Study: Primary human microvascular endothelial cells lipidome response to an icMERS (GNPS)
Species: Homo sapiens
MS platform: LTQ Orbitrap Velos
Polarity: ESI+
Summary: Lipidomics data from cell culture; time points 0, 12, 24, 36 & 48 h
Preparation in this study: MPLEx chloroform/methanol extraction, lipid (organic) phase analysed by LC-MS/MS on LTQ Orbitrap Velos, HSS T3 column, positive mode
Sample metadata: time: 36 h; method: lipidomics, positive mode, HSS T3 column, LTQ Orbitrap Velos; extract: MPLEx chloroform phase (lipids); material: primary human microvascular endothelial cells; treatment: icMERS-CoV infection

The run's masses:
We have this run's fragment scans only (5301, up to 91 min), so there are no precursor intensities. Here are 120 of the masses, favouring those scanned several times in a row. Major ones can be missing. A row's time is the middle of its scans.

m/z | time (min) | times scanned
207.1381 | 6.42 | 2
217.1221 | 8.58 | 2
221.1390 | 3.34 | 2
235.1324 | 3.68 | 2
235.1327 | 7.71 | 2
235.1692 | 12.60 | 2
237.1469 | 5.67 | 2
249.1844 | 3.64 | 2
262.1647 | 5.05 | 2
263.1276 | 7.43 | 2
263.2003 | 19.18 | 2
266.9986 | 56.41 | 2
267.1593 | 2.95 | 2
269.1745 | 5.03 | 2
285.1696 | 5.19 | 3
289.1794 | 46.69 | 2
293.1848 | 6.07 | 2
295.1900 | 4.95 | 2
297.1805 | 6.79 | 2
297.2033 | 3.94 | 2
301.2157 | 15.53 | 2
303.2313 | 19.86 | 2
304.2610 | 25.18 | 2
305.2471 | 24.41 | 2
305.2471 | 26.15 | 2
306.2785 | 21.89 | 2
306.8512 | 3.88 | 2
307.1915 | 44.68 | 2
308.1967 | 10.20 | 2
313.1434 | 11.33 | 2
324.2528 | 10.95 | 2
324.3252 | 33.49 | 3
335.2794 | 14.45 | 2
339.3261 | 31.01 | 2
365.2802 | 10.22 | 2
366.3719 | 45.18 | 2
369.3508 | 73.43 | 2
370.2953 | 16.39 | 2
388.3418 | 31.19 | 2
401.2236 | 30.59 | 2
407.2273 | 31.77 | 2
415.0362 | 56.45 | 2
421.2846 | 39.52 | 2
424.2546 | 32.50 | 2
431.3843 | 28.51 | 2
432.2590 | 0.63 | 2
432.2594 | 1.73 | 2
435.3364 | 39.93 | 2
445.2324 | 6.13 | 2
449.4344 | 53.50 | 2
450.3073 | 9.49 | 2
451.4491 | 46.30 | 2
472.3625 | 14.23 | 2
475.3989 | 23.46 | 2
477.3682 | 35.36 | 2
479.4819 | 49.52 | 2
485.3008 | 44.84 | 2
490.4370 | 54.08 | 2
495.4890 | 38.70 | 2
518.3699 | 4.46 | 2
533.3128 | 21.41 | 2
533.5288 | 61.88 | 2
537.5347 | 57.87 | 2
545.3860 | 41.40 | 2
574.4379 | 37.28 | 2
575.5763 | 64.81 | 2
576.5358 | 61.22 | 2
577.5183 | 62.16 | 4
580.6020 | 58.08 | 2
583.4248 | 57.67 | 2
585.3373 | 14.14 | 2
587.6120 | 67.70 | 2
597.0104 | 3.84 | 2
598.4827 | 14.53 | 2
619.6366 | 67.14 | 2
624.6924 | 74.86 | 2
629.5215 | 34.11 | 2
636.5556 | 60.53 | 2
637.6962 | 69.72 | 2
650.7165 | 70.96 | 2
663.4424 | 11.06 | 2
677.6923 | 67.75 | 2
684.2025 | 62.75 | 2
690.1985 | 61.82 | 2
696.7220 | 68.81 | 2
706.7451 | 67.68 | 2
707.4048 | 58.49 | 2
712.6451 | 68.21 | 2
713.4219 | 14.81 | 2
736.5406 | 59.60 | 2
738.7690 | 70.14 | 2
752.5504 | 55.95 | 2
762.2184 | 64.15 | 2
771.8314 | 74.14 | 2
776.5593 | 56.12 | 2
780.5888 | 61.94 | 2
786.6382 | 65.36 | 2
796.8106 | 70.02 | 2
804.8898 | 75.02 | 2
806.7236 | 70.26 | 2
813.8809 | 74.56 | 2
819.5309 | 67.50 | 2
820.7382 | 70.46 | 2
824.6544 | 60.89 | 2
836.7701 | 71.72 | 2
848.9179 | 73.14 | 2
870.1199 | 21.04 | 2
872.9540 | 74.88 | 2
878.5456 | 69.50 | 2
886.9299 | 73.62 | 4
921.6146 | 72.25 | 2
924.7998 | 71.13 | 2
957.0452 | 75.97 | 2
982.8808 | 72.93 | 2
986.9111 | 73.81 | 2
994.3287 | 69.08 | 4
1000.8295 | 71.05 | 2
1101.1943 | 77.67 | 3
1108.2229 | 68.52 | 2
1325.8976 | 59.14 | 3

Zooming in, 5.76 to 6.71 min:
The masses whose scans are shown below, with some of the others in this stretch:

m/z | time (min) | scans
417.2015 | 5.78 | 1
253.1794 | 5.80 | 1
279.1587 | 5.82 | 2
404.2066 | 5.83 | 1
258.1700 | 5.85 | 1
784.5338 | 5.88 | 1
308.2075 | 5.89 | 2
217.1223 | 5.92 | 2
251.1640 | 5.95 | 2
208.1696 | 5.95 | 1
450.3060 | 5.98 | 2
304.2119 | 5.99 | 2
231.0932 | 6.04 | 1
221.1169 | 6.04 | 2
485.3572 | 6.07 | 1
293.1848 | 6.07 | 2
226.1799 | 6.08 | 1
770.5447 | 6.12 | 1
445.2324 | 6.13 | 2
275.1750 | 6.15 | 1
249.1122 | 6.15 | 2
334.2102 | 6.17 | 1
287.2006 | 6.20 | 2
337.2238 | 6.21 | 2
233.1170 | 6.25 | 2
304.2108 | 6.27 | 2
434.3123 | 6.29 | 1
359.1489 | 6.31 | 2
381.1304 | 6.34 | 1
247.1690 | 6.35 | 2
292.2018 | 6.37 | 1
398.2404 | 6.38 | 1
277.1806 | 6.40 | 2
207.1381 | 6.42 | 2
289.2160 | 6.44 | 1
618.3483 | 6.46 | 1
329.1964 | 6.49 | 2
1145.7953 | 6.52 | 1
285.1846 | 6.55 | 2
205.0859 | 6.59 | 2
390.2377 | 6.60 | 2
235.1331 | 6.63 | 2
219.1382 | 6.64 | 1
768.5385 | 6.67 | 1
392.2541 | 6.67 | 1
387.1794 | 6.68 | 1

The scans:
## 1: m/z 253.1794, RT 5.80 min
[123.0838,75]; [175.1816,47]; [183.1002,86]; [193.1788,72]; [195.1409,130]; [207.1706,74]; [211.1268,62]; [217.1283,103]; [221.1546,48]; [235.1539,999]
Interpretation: Ion formula C15H25O3+; adduct and structure open. This scan alone may not settle the call. Much of the strong signal is not assigned to this ion.

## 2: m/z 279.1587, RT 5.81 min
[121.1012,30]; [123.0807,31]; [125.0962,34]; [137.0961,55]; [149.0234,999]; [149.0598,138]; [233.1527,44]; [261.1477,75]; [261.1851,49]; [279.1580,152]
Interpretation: Fragment formulas: 261.1477 C16H21O3+, 233.1527 C15H21O2+, 149.0598 C9H9O2+, 149.0234 C8H5O3+, 137.0961 C9H13O+. Ion C16H23O4+, likely [M+H]+ of C16H22O4; structure open.

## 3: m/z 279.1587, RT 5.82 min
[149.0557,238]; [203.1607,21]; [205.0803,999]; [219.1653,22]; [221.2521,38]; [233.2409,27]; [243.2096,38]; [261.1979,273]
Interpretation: Ion formula probably C16H23O4+. This scan alone may not settle the call. Much of the strong signal is not assigned to this ion.

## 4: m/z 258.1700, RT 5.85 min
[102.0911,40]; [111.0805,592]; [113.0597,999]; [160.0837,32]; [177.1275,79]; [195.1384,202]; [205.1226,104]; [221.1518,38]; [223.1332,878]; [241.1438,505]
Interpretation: Fragment formulas: 223.1332 C13H19O3+, 113.0597 C6H9O2+. Ion formula C13H24NO4+; adduct and structure open.

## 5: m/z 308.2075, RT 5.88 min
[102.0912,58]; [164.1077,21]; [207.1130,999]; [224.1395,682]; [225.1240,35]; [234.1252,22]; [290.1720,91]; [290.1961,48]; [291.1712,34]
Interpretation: Small ions: 102.0912 C5H12NO+. Formula: undetermined. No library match.

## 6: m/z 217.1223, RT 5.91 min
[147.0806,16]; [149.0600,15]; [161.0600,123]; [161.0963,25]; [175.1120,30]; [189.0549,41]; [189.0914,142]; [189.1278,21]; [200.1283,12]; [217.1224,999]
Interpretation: Assigned product ions: 189.0914 C12H13O2+, 175.1120 C12H15O+, 161.0963 C11H13O+, 161.0600 C10H9O2+. Ion formula C14H17O2+; adduct and structure open.

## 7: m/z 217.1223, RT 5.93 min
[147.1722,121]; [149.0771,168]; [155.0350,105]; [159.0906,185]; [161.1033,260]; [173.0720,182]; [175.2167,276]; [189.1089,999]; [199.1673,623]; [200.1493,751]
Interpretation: Ion formula C14H17O2+; adduct and structure open. This scan alone may not settle the call. Much of the strong signal is not assigned to this ion.

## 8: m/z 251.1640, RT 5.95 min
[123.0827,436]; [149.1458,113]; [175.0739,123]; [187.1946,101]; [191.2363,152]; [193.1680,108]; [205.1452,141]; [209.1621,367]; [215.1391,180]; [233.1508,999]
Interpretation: Ion formula probably C15H23O3+. This scan alone may not settle the call. Much of the strong signal is not assigned to this ion.

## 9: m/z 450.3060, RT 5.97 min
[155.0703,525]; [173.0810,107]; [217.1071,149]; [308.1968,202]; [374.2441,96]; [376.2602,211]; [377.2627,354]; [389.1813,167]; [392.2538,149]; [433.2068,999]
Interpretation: Small ions: 155.0703 C8H11O3+. Formula: undetermined. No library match.

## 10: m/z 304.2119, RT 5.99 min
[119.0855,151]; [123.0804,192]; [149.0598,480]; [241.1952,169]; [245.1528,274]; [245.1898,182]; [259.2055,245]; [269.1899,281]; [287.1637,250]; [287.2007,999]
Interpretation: Formula: undetermined. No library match.

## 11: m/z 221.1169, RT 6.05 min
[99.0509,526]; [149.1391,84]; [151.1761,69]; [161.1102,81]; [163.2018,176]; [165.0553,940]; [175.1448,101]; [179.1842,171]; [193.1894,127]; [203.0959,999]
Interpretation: Neutral losses: C4H8 to 165.0553. Ion formula probably C13H17O3+. Much of the strong signal is not assigned to this ion.

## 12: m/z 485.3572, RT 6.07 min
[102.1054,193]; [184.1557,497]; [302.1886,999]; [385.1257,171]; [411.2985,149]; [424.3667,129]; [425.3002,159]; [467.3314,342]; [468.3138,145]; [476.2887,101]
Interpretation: Ion formula probably C26H49N2O6+. This scan alone may not settle the call. Much of the strong signal is not assigned to this ion.

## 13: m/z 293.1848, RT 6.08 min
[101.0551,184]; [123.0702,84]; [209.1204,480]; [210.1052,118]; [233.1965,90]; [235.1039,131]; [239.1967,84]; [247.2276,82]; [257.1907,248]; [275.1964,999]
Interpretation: Ion formula C16H25N2O3+; adduct and structure open. This scan alone may not settle the call.

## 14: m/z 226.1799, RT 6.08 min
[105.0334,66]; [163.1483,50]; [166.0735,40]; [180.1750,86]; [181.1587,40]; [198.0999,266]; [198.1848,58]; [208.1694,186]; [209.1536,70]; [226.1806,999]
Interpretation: Neutral losses: NH3 to 209.1536, H2O to 208.1694, CO to 198.1848, CH2O2 to 180.1750. Fragments: 209.1536 C13H21O2+, 208.1694 C13H22NO+, 198.1848 C12H24NO+, 180.1750 C12H22N+, 163.1483 C12H19+, 105.0334 C7H5O+. Ion formula C13H24NO2+; adduct and structure open.

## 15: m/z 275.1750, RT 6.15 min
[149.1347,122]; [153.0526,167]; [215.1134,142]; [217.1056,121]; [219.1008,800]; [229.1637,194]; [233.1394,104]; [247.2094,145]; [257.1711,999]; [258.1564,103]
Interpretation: Ion formula C16H23N2O2+; adduct and structure open. Another ion of the same compound would help confirm this. Much of the strong signal is not assigned to this ion.

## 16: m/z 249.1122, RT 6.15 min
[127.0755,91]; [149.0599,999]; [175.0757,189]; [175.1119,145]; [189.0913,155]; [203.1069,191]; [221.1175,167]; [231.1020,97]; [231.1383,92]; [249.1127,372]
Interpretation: Fragment formulas: 221.1175 C13H17O3+, 203.1069 C13H15O2+, 175.0757 C11H11O2+, 149.0599 C9H9O2+. Ion formula C14H17O4+; adduct and structure open.

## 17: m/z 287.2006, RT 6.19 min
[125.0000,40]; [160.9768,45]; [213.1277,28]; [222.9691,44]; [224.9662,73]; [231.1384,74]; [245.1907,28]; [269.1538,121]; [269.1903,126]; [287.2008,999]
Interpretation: Fragments: 269.1903 C19H25O+, 245.1907 C17H25O+, 231.1384 C15H19O2+. Ion formula C19H27O2+; adduct and structure open.

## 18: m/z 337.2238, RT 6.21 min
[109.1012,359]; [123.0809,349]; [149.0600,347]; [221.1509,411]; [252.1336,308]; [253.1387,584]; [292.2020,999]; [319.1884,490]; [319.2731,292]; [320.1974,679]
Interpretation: Neutral losses: NH3 to 320.1974, CH3NO to 292.2020. Small ions: 123.0809 C8H11O+, 109.1012 C8H13+. Formula: undetermined. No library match.

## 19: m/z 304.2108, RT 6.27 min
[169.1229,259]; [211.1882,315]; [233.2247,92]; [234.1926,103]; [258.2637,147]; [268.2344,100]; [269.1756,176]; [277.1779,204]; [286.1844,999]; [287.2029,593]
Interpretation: Ion formula probably C15H30NO5+. This scan alone may not settle the call. Much of the strong signal is not assigned to this ion.

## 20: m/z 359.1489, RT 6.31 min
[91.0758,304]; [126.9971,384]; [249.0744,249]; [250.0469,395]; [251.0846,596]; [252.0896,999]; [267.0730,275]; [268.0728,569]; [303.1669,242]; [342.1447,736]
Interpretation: Ion formula C20H23O6+; adduct and structure open. This scan alone may not settle the call. Much of the strong signal is not assigned to this ion.

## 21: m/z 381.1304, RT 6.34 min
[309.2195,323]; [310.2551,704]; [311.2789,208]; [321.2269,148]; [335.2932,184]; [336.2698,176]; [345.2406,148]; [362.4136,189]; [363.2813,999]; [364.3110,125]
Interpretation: Ion formula C20H22NaO6+; adduct and structure open. Another ion of the same compound would help confirm this. Much of the strong signal is not assigned to this ion.

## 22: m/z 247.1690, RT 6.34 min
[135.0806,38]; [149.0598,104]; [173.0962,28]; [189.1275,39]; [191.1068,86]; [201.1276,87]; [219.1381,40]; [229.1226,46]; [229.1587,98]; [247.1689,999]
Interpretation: Assigned product ions: 229.1587 C16H21O+, 201.1276 C14H17O+, 149.0598 C9H9O2+. Ion formula C16H23O2+; adduct and structure open.

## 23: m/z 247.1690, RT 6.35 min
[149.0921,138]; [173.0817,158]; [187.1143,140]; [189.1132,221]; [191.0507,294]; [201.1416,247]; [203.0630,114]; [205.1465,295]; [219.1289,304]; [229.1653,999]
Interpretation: Ion formula C16H23O2+; adduct and structure open. This scan alone may not settle the call. Much of the strong signal is not assigned to this ion.

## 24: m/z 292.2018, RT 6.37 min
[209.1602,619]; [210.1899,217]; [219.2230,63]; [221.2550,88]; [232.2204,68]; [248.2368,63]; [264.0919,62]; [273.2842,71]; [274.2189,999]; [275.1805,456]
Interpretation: Ion formula C16H26N3O2+; adduct and structure open. This scan alone may not settle the call. Much of the strong signal is not assigned to this ion.

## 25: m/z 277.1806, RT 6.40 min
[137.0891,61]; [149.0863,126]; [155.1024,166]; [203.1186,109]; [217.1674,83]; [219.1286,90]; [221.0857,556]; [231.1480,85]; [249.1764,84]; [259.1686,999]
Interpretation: Ion C17H25O3+, likely [M+H]+ of C17H24O3; structure open. This scan alone may not settle the call.

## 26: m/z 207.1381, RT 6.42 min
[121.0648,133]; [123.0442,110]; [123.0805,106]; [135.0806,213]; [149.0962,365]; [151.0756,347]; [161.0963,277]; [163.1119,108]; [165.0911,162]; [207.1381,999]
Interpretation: Assigned product ions: 165.0911 C10H13O2+, 161.0963 C11H13O+, 151.0756 C9H11O2+, 149.0962 C10H13O+, 135.0806 C9H11O+, 121.0648 C8H9O+. Ion C13H19O2+, likely [M+H]+ of C13H18O2; structure open.

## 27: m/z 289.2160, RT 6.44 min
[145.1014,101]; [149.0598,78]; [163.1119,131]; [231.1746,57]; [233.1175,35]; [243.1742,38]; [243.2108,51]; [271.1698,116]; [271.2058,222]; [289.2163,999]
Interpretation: Assigned product ions: 271.2058 C19H27O+, 163.1119 C11H15O+. Ion formula C19H29O2+; adduct and structure open.

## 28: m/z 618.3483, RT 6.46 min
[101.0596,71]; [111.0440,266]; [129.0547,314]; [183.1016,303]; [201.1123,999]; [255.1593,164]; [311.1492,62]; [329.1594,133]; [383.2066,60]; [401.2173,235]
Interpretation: Fragment formulas: 201.1123 C10H17O4+, 183.1016 C10H15O3+, 129.0547 C6H9O3+, 111.0440 C6H7O2+. [M+NH4]+ of C30H48O12, probably (AA-BD)3 cyclic, O=C1CCCCC(=O)OCCCCOC(=O)CCCCC(=O)OCCCCOC(=O)CCCCC(=O)OCCCCO1.
Structure candidates for C30H48O12 [M+NH4]+, most likely first:
- (AA-BD)3 cyclic, O=C1CCCCC(=O)OCCCCOC(=O)CCCCC(=O)OCCCCOC(=O)CCCCC(=O)OCCCCO1 (0.82)
- none of these (0.18)

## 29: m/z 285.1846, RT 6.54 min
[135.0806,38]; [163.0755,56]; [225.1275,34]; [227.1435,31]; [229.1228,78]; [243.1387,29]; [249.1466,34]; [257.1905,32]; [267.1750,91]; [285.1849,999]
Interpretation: Peaks explained: 267.1750 C19H23O+, 229.1228 C15H17O2+, 163.0755 C10H11O2+. Ion formula C19H25O2+; adduct and structure open.

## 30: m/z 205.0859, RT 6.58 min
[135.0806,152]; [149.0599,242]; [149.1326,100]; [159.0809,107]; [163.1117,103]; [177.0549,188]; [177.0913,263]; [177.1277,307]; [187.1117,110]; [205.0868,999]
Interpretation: Neutral losses: CO to 177.0913, C2H4 to 177.0549, CH2O2 to 159.0809. Peaks explained: 177.0913 C11H13O2+, 177.0549 C10H9O3+, 159.0809 C11H11O+, 149.0599 C9H9O2+, 135.0806 C9H11O+. Ion formula probably C12H13O3+.
Structure candidates for C12H14O4 [M+H-H2O]+, most likely first:
- 4-(4-ethoxyphenyl)-4-oxobutanoic acid, CCOc1ccc(C(=O)CCC(=O)O)cc1 (0.17)
- none of these (0.83)

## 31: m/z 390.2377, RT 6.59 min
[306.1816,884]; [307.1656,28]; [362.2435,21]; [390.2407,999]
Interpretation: Ion C21H32N3O4+, likely [M+H]+ of C21H31N3O4; structure open.

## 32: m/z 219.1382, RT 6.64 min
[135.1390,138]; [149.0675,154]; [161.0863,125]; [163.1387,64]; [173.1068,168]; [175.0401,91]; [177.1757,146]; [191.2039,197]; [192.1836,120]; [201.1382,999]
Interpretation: Ion formula probably C14H19O2+. This scan alone may not settle the call. Much of the strong signal is not assigned to this ion.

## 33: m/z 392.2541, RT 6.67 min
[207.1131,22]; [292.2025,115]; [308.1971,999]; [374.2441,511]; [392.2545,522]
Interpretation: Assigned product ions: 374.2441 C21H32N3O3+, 308.1971 C16H26N3O3+, 292.2025 C16H26N3O2+. Ion formula C21H34N3O4+; adduct and structure open.

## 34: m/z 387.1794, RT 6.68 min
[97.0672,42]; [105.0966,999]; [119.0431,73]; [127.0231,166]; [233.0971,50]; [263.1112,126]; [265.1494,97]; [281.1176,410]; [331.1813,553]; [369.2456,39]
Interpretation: Ion formula probably C22H27O6+. This scan alone may not settle the call. Much of the strong signal is not assigned to this ion.

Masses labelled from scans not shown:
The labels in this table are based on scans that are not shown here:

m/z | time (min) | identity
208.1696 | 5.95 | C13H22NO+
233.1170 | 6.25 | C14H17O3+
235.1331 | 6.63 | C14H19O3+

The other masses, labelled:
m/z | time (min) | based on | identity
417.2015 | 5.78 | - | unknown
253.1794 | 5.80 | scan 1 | probably C15H25O3+ (the spectrum may be mixed)
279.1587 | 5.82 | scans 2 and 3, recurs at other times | probably C16H22O4 [M+H]+ (perhaps background, or a peak's tail)
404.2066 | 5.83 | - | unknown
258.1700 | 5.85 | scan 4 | C13H24NO4+
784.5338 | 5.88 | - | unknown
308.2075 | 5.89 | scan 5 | unknown
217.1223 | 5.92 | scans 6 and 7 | C14H17O2+
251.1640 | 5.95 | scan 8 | tentatively C15H23O3+ (the spectrum may be mixed)
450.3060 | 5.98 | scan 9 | unknown
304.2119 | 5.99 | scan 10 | unknown
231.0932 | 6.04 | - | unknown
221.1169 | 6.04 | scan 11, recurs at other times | tentatively C13H17O3+ (the spectrum may be mixed) (perhaps background, or a peak's tail)
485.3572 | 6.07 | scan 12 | tentatively C26H49N2O6+ (the spectrum may be mixed)
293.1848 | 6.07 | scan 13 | probably C16H25N2O3+
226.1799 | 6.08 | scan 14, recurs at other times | C13H24NO2+ (perhaps background, or a peak's tail)
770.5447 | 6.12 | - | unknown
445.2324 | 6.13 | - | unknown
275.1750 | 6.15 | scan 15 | probably C16H23N2O2+ (the spectrum may be mixed)
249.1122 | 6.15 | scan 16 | C14H17O4+
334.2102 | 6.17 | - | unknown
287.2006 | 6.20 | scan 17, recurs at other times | C19H27O2+ (perhaps background, or a peak's tail)
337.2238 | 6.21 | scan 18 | unknown
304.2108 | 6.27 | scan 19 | tentatively C15H30NO5+ (the spectrum may be mixed)
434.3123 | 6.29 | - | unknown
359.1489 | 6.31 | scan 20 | probably C20H23O6+ (the spectrum may be mixed)
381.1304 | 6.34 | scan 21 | probably C20H22NaO6+ (the spectrum may be mixed)
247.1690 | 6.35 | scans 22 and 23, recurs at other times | C16H23O2+ (perhaps background, or a peak's tail)
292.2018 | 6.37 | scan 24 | probably C16H26N3O2+ (the spectrum may be mixed)
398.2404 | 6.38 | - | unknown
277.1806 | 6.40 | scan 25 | probably C17H24O3 [M+H]+
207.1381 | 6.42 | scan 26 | probably C13H18O2 [M+H]+
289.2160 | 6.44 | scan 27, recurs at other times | C19H29O2+ (perhaps background, or a peak's tail)
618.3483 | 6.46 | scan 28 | likely (AA-BD)3 cyclic, C30H48O12 [M+NH4]+, usually a lab contaminant
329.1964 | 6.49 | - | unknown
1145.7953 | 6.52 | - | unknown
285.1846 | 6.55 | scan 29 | C19H25O2+
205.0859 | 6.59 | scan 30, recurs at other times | tentatively C12H13O3+ (perhaps background, or a peak's tail)
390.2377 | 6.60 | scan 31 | probably C21H31N3O4 [M+H]+
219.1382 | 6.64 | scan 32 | tentatively C14H19O2+ (the spectrum may be mixed)
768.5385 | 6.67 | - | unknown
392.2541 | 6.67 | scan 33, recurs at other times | C21H34N3O4+ (perhaps background, or a peak's tail)
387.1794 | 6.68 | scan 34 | tentatively C22H27O6+ (the spectrum may be mixed)